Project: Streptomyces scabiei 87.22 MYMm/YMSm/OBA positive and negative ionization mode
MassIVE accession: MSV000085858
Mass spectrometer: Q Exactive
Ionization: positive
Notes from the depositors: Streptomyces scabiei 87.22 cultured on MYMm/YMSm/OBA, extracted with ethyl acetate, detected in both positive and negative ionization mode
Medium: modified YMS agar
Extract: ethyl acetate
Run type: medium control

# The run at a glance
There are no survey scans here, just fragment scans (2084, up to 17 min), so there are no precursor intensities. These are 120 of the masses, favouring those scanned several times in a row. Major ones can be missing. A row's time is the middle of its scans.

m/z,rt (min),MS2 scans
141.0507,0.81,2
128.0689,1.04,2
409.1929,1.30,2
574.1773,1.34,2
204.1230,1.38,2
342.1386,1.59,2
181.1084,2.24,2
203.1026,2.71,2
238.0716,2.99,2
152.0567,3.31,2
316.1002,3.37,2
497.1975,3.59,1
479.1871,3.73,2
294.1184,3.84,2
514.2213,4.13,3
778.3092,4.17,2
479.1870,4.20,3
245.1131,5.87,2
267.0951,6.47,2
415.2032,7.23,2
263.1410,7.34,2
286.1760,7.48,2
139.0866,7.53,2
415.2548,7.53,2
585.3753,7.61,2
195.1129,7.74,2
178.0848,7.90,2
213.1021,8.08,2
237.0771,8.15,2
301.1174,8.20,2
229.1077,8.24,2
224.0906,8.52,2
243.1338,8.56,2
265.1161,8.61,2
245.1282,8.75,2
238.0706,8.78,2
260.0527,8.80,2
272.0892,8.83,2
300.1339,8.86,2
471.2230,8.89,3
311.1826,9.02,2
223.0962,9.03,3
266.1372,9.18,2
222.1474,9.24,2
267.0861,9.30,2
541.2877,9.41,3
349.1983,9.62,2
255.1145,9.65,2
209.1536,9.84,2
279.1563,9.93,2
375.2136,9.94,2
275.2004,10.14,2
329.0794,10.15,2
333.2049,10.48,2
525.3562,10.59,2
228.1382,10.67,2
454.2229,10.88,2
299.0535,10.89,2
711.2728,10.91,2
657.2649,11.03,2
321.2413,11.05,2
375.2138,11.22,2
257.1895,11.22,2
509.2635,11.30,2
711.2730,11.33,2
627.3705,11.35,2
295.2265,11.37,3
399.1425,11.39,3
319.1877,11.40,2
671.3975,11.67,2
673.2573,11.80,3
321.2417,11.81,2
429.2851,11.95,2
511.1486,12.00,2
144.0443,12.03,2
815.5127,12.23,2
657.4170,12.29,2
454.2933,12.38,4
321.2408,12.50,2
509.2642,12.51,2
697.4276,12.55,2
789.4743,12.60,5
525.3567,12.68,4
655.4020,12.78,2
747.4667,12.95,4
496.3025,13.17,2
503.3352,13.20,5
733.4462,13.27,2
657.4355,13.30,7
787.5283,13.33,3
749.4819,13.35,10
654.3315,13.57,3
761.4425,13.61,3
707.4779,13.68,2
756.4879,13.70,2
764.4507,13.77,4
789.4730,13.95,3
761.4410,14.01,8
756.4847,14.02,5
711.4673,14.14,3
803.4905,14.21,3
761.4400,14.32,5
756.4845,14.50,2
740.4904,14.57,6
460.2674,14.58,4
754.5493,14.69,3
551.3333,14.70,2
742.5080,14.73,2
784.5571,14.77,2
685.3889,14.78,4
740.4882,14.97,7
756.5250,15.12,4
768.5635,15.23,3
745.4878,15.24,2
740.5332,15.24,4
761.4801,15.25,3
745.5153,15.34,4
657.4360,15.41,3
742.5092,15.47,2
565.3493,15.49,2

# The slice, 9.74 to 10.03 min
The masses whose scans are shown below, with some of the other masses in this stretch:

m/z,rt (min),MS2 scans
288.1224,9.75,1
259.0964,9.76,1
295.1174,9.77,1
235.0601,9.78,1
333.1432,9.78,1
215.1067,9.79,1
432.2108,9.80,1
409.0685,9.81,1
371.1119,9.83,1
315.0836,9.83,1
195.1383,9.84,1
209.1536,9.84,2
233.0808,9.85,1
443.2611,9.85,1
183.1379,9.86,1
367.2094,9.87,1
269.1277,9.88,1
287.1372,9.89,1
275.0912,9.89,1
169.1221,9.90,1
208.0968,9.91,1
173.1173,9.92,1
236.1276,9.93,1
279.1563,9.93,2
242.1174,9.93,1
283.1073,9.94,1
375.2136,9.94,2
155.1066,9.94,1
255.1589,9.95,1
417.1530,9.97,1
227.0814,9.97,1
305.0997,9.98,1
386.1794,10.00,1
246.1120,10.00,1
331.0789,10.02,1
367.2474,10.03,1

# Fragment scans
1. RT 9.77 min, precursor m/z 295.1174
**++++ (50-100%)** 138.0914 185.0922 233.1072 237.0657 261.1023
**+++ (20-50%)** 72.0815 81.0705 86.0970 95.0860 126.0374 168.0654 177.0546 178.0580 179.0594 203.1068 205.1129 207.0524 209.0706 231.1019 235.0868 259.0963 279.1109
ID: Reads as calcium adduct ion (CaC10H22N3O3Na+).

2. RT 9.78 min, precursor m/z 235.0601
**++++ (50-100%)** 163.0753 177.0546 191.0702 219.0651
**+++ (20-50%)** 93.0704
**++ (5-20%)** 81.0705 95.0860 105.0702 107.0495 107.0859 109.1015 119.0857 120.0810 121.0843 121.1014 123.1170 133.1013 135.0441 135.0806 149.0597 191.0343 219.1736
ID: Neutral losses: CO2 to 191.0702, C3H2O3 to 149.0597. Formula candidates: C12H11O5+, score 0.84; C10H13F2O2S+, score 0.16. The first would be C12H10O5 as [M+H]+. Assuming C12H11O5+: assigned product ions: 191.0702 C11H11O3+, 191.0343 C10H7O4+, 177.0546 C10H9O3+, 163.0753 C10H11O2+, 149.0597 C9H9O2+, 135.0806 C9H11O+, 135.0441 C8H7O2+, 119.0857 C9H11+, 107.0495 C7H7O+, 105.0702 C8H9+. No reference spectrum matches.

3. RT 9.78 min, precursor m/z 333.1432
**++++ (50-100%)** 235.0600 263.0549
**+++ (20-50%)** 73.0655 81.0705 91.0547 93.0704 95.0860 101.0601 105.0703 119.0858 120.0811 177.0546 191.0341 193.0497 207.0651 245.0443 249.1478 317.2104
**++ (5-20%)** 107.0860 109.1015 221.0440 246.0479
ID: Low-mass fragments fit 120.0811 C8H10N+, 119.0858 C9H11+, 109.1015 C8H13+, 107.0860 C8H11+, 105.0703 C8H9+, 101.0601 C5H9O2+, 95.0860 C7H11+, 93.0704 C7H9+, 91.0547 C7H7+, 81.0705 C6H9+. Often a marker: 120.0811 (phenylalanine immonium), 91.0547 (benzyl or tropylium); isomers are possible. Formula: undetermined. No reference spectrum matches.

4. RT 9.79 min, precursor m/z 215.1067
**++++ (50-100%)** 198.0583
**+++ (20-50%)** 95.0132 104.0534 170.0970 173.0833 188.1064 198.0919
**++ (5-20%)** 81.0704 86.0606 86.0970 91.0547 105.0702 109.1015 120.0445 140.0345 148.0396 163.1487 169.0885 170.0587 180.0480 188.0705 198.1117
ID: Low-mass fragments fit 170.0970 C12H12N+, 109.1015 C8H13+, 105.0702 C8H9+, 95.0132 C5H3O2+, 91.0547 C7H7+, 86.0970 C5H12N+, 81.0704 C6H9+. Often a marker: 86.0970 (leucine or isoleucine immonium); isomers are possible. Formula: undetermined. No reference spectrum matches.

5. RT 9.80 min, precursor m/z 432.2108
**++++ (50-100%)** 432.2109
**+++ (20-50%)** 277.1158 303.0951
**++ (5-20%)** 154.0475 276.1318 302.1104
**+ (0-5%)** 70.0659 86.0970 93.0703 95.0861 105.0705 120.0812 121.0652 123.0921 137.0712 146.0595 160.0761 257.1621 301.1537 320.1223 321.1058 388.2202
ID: Ion C20H31N3NaO6+, likely [M+Na]+ of C20H31N3O6; structure open.
Annotated peaks:
432.2109 precursor
388.2202 C19H31N3NaO4+
321.1058 C13H18N2NaO6+
320.1223 C13H19N3NaO5+
303.0951 C13H16N2NaO5+
277.1158 C12H18N2NaO4+
276.1318 C12H19N3NaO3+
257.1621 C14H22N2NaO+
160.0761 C10H10NO+
154.0475 C5H9NNaO3+
146.0595 C9H8NO+
137.0712 C7H9N2O+
123.0921 C7H11N2+
121.0652 C8H9O+
120.0812 C8H10N+
105.0705 C8H9+
95.0861 C7H11+
93.0703 C7H9+
86.0970 C5H12N+
70.0659 C4H8N+

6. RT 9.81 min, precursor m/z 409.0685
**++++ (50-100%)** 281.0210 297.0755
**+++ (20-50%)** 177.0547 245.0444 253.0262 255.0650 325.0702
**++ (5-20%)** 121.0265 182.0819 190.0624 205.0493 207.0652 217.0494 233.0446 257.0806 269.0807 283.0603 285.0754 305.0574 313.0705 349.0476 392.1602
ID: Reads as metal adduct ion.

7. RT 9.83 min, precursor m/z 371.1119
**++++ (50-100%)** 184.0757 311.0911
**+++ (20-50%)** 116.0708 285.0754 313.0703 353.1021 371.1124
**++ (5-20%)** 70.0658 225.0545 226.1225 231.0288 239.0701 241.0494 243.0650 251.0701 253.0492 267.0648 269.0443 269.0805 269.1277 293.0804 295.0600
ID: Neutral losses: H2O to 353.1021, C2H4O2 to 311.0911. Low-mass fragments fit 116.0708 C5H10NO2+. Formula candidates: C12H23N2O9S+, score 0.28. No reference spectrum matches.

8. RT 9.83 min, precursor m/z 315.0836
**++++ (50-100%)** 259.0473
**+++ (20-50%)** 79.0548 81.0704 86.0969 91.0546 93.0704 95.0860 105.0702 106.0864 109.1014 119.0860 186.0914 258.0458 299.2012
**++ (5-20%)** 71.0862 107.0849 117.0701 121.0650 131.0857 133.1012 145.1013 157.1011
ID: Low-mass fragments fit 157.1011 C12H13+, 145.1013 C11H13+, 133.1012 C10H13+, 131.0857 C10H11+, 121.0650 C8H9O+, 119.0860 C9H11+, 117.0701 C9H9+, 109.1014 C8H13+, 106.0864 C4H12NO2+, 105.0702 C8H9+, 95.0860 C7H11+, 93.0704 C7H9+, 91.0546 C7H7+, 86.0969 C5H12N+, 81.0704 C6H9+, 79.0548 C6H7+. Often a marker: 91.0546 (benzyl or tropylium), 86.0969 (leucine or isoleucine immonium); isomers are possible. Formula: undetermined. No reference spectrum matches.

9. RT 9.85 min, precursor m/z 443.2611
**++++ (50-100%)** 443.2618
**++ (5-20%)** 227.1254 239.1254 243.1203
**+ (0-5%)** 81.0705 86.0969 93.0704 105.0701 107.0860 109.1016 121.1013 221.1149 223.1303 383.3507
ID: Low-mass fragments fit 107.0860 C8H11+. Formula candidates: C21H40NaO8+, score 0.43. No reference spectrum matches.

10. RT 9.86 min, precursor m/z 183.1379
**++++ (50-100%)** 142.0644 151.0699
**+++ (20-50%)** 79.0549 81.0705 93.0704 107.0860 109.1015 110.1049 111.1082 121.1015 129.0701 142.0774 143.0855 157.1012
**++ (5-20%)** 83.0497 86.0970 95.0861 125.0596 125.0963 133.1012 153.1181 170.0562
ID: Low-mass fragments fit 125.0963 C8H13O+, 125.0596 C7H9O2+, 121.1015 C9H13+, 109.1015 C8H13+, 107.0860 C8H11+, 95.0861 C7H11+, 93.0704 C7H9+, 83.0497 C5H7O+, 81.0705 C6H9+. Formula: undetermined. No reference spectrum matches.

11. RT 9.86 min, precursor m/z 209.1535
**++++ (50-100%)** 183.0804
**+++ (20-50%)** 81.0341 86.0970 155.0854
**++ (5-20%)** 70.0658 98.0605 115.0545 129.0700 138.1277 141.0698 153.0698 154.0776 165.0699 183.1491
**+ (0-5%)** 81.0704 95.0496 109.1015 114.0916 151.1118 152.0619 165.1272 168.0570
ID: Low-mass fragments fit 138.1277 C9H16N+, 86.0970 C5H12N+, 81.0341 C5H5O+. Often a marker: 86.0970 (leucine or isoleucine immonium); isomers are possible. Formula: undetermined. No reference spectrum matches.

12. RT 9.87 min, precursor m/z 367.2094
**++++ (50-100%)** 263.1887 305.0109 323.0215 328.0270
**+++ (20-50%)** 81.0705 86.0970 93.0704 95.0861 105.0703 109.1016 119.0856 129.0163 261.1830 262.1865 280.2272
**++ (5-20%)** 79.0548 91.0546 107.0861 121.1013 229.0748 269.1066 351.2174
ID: Low-mass fragments fit 121.1013 C9H13+, 119.0856 C9H11+, 109.1016 C8H13+, 107.0861 C8H11+, 105.0703 C8H9+, 95.0861 C7H11+, 93.0704 C7H9+, 91.0546 C7H7+, 86.0970 C5H12N+, 81.0705 C6H9+, 79.0548 C6H7+. Often a marker: 91.0546 (benzyl or tropylium), 86.0970 (leucine or isoleucine immonium); isomers are possible. Formula: undetermined. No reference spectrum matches.

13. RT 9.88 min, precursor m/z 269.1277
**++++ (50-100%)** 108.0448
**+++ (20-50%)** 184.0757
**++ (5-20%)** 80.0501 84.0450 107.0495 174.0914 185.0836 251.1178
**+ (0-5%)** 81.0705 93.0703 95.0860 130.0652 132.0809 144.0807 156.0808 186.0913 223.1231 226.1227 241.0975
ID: Reads as calcium adduct ion (CaC10H24NO3Na+).

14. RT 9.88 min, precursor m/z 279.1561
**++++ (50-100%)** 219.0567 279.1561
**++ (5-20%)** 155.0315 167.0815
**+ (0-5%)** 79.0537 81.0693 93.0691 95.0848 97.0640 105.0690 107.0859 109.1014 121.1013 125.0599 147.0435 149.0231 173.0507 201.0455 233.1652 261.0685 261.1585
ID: Tentative composition C14H24NaO4+. This scan alone may not settle the call.

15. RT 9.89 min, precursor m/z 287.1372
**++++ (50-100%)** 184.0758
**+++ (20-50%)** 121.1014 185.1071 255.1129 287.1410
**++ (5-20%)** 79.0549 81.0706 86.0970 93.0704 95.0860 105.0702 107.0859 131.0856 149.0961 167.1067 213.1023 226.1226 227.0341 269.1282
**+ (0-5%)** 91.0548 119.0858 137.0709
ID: Low-mass fragments fit 149.0961 C10H13O+, 131.0856 C10H11+, 121.1014 C9H13+, 107.0859 C8H11+, 105.0702 C8H9+, 95.0860 C7H11+, 93.0704 C7H9+, 86.0970 C5H12N+. Formula: undetermined. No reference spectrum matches.

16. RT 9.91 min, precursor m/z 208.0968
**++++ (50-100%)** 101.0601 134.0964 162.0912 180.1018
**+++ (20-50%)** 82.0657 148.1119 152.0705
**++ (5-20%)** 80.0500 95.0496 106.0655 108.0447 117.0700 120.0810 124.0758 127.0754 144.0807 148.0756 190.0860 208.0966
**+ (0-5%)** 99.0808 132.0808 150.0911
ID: Composition C11H14NO3+; not identified further.
Annotated peaks:
208.0966 precursor
190.0860 C11H12NO2+
180.1018 C10H14NO2+
162.0912 C10H12NO+
152.0705 C8H10NO2+
150.0911 C9H12NO+
148.0756 C9H10NO+
144.0807 C10H10N+
134.0964 C9H12N+
132.0808 C9H10N+
127.0754 C7H11O2+
124.0758 C7H10NO+
120.0810 C8H10N+
117.0700 C9H9+
108.0447 C6H6NO+
106.0655 C7H8N+
101.0601 C5H9O2+
99.0808 C6H11O+
95.0496 C6H7O+
82.0657 C5H8N+
80.0500 C5H6N+

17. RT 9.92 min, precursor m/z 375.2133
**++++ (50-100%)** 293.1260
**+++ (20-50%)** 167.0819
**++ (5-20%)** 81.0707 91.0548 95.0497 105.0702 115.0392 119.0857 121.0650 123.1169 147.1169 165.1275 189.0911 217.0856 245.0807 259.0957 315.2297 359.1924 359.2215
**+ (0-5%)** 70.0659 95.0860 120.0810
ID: Low-mass fragments fit 167.0819 C8H11N2O2+, 165.1275 C11H17O+, 147.1169 C11H15+, 123.1169 C9H15+, 121.0650 C8H9O+, 119.0857 C9H11+, 115.0392 C5H7O3+, 105.0702 C8H9+, 95.0497 C6H7O+, 91.0548 C7H7+. Formula: undetermined. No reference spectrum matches.

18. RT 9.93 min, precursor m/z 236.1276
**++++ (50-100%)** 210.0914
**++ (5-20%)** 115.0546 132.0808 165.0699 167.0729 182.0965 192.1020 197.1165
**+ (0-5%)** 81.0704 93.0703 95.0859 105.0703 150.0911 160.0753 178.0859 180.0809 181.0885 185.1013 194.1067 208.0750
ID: Neutral losses: 3 H2O to 182.0965. Low-mass fragments fit 132.0808 C9H10N+, 115.0546 C9H7+. Formula: undetermined. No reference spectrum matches.

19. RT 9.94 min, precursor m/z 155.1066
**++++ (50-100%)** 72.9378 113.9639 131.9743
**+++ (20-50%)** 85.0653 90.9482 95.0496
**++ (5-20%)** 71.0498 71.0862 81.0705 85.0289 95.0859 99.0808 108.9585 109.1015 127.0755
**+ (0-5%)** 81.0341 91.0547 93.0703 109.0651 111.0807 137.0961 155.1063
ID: Ion C9H15O2+, likely [M+H]+ of C9H14O2; structure open. Much of the strong signal is not assigned to this ion.

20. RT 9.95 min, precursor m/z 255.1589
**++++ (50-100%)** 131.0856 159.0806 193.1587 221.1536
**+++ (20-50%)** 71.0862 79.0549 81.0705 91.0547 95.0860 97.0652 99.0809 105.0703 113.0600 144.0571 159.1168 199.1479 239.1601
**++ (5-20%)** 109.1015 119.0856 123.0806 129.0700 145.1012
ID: Neutral losses: C6H10O4 to 109.1015. Low-mass fragments fit 123.0806 C8H11O+, 119.0856 C9H11+, 113.0600 C6H9O2+, 109.1015 C8H13+, 105.0703 C8H9+, 99.0809 C6H11O+, 97.0652 C6H9O+, 95.0860 C7H11+, 91.0547 C7H7+, 81.0705 C6H9+, 79.0549 C6H7+. Often a marker: 91.0547 (benzyl or tropylium); isomers are possible. Formula: undetermined. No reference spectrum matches.

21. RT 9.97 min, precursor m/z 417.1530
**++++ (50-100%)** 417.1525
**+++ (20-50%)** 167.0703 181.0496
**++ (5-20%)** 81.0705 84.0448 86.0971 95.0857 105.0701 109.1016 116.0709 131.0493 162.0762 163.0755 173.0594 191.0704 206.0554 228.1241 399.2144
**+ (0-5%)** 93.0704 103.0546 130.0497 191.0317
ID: Low-mass fragments fit 162.0762 C6H12NO4+, 130.0497 C5H8NO3+, 116.0709 C5H10NO2+, 109.1016 C8H13+, 105.0701 C8H9+, 103.0546 C8H7+, 95.0857 C7H11+, 93.0704 C7H9+, 86.0971 C5H12N+, 84.0448 C4H6NO+. Often a marker: 84.0448 (glutamate or glutamine fragment); isomers are possible. Formula: undetermined. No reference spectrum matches.

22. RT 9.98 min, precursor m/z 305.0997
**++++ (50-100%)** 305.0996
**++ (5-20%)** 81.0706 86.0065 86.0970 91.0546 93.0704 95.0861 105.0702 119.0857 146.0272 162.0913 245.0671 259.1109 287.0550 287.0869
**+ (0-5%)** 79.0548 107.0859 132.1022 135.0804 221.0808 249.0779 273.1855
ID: Low-mass fragments fit 135.0804 C9H11O+, 132.1022 C6H14NO2+, 119.0857 C9H11+, 107.0859 C8H11+, 105.0702 C8H9+, 95.0861 C7H11+, 93.0704 C7H9+, 91.0546 C7H7+, 86.0970 C5H12N+, 79.0548 C6H7+. Often a marker: 91.0546 (benzyl or tropylium), 86.0970 (leucine or isoleucine immonium); isomers are possible. Formula: undetermined. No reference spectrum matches.

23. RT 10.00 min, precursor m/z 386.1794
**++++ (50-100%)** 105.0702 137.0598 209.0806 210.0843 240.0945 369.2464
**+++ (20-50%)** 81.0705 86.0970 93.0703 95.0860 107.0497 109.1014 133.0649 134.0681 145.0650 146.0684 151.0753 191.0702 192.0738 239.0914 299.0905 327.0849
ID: Low-mass fragments fit 109.1014 C8H13+, 107.0497 C7H7O+, 105.0702 C8H9+, 95.0860 C7H11+, 93.0703 C7H9+, 86.0970 C5H12N+. Often a marker: 86.0970 (leucine or isoleucine immonium); isomers are possible. Formula: undetermined. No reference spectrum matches.

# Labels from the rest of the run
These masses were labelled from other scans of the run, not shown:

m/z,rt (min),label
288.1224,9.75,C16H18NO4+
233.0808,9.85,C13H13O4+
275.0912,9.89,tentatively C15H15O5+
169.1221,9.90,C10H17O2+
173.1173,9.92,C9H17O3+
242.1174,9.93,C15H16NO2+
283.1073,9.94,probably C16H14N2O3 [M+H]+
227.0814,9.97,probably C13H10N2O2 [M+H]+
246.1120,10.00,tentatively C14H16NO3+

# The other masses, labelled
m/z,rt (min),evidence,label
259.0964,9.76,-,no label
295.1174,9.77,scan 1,probably a calcium adduct ion
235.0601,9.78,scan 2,no label
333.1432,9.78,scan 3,no label
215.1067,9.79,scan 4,no label
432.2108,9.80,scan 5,probably C20H31N3O6 [M+Na]+
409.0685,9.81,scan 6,probably a metal adduct ion
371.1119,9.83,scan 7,no label
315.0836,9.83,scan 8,no label
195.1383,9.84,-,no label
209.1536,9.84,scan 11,no label
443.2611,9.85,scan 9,no label
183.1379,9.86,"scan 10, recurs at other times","no label (perhaps background, or a peak's tail)"
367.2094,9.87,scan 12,no label
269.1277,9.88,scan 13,probably a calcium adduct ion
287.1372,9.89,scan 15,no label
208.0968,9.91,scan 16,C11H14NO3+
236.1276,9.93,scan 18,no label
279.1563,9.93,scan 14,tentatively C14H24NaO4+
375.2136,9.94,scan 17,no label
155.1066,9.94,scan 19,probably C9H14O2 [M+H]+ (the spectrum may be mixed)
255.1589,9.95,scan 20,no label
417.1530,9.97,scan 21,no label
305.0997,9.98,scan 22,no label
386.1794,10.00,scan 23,no label
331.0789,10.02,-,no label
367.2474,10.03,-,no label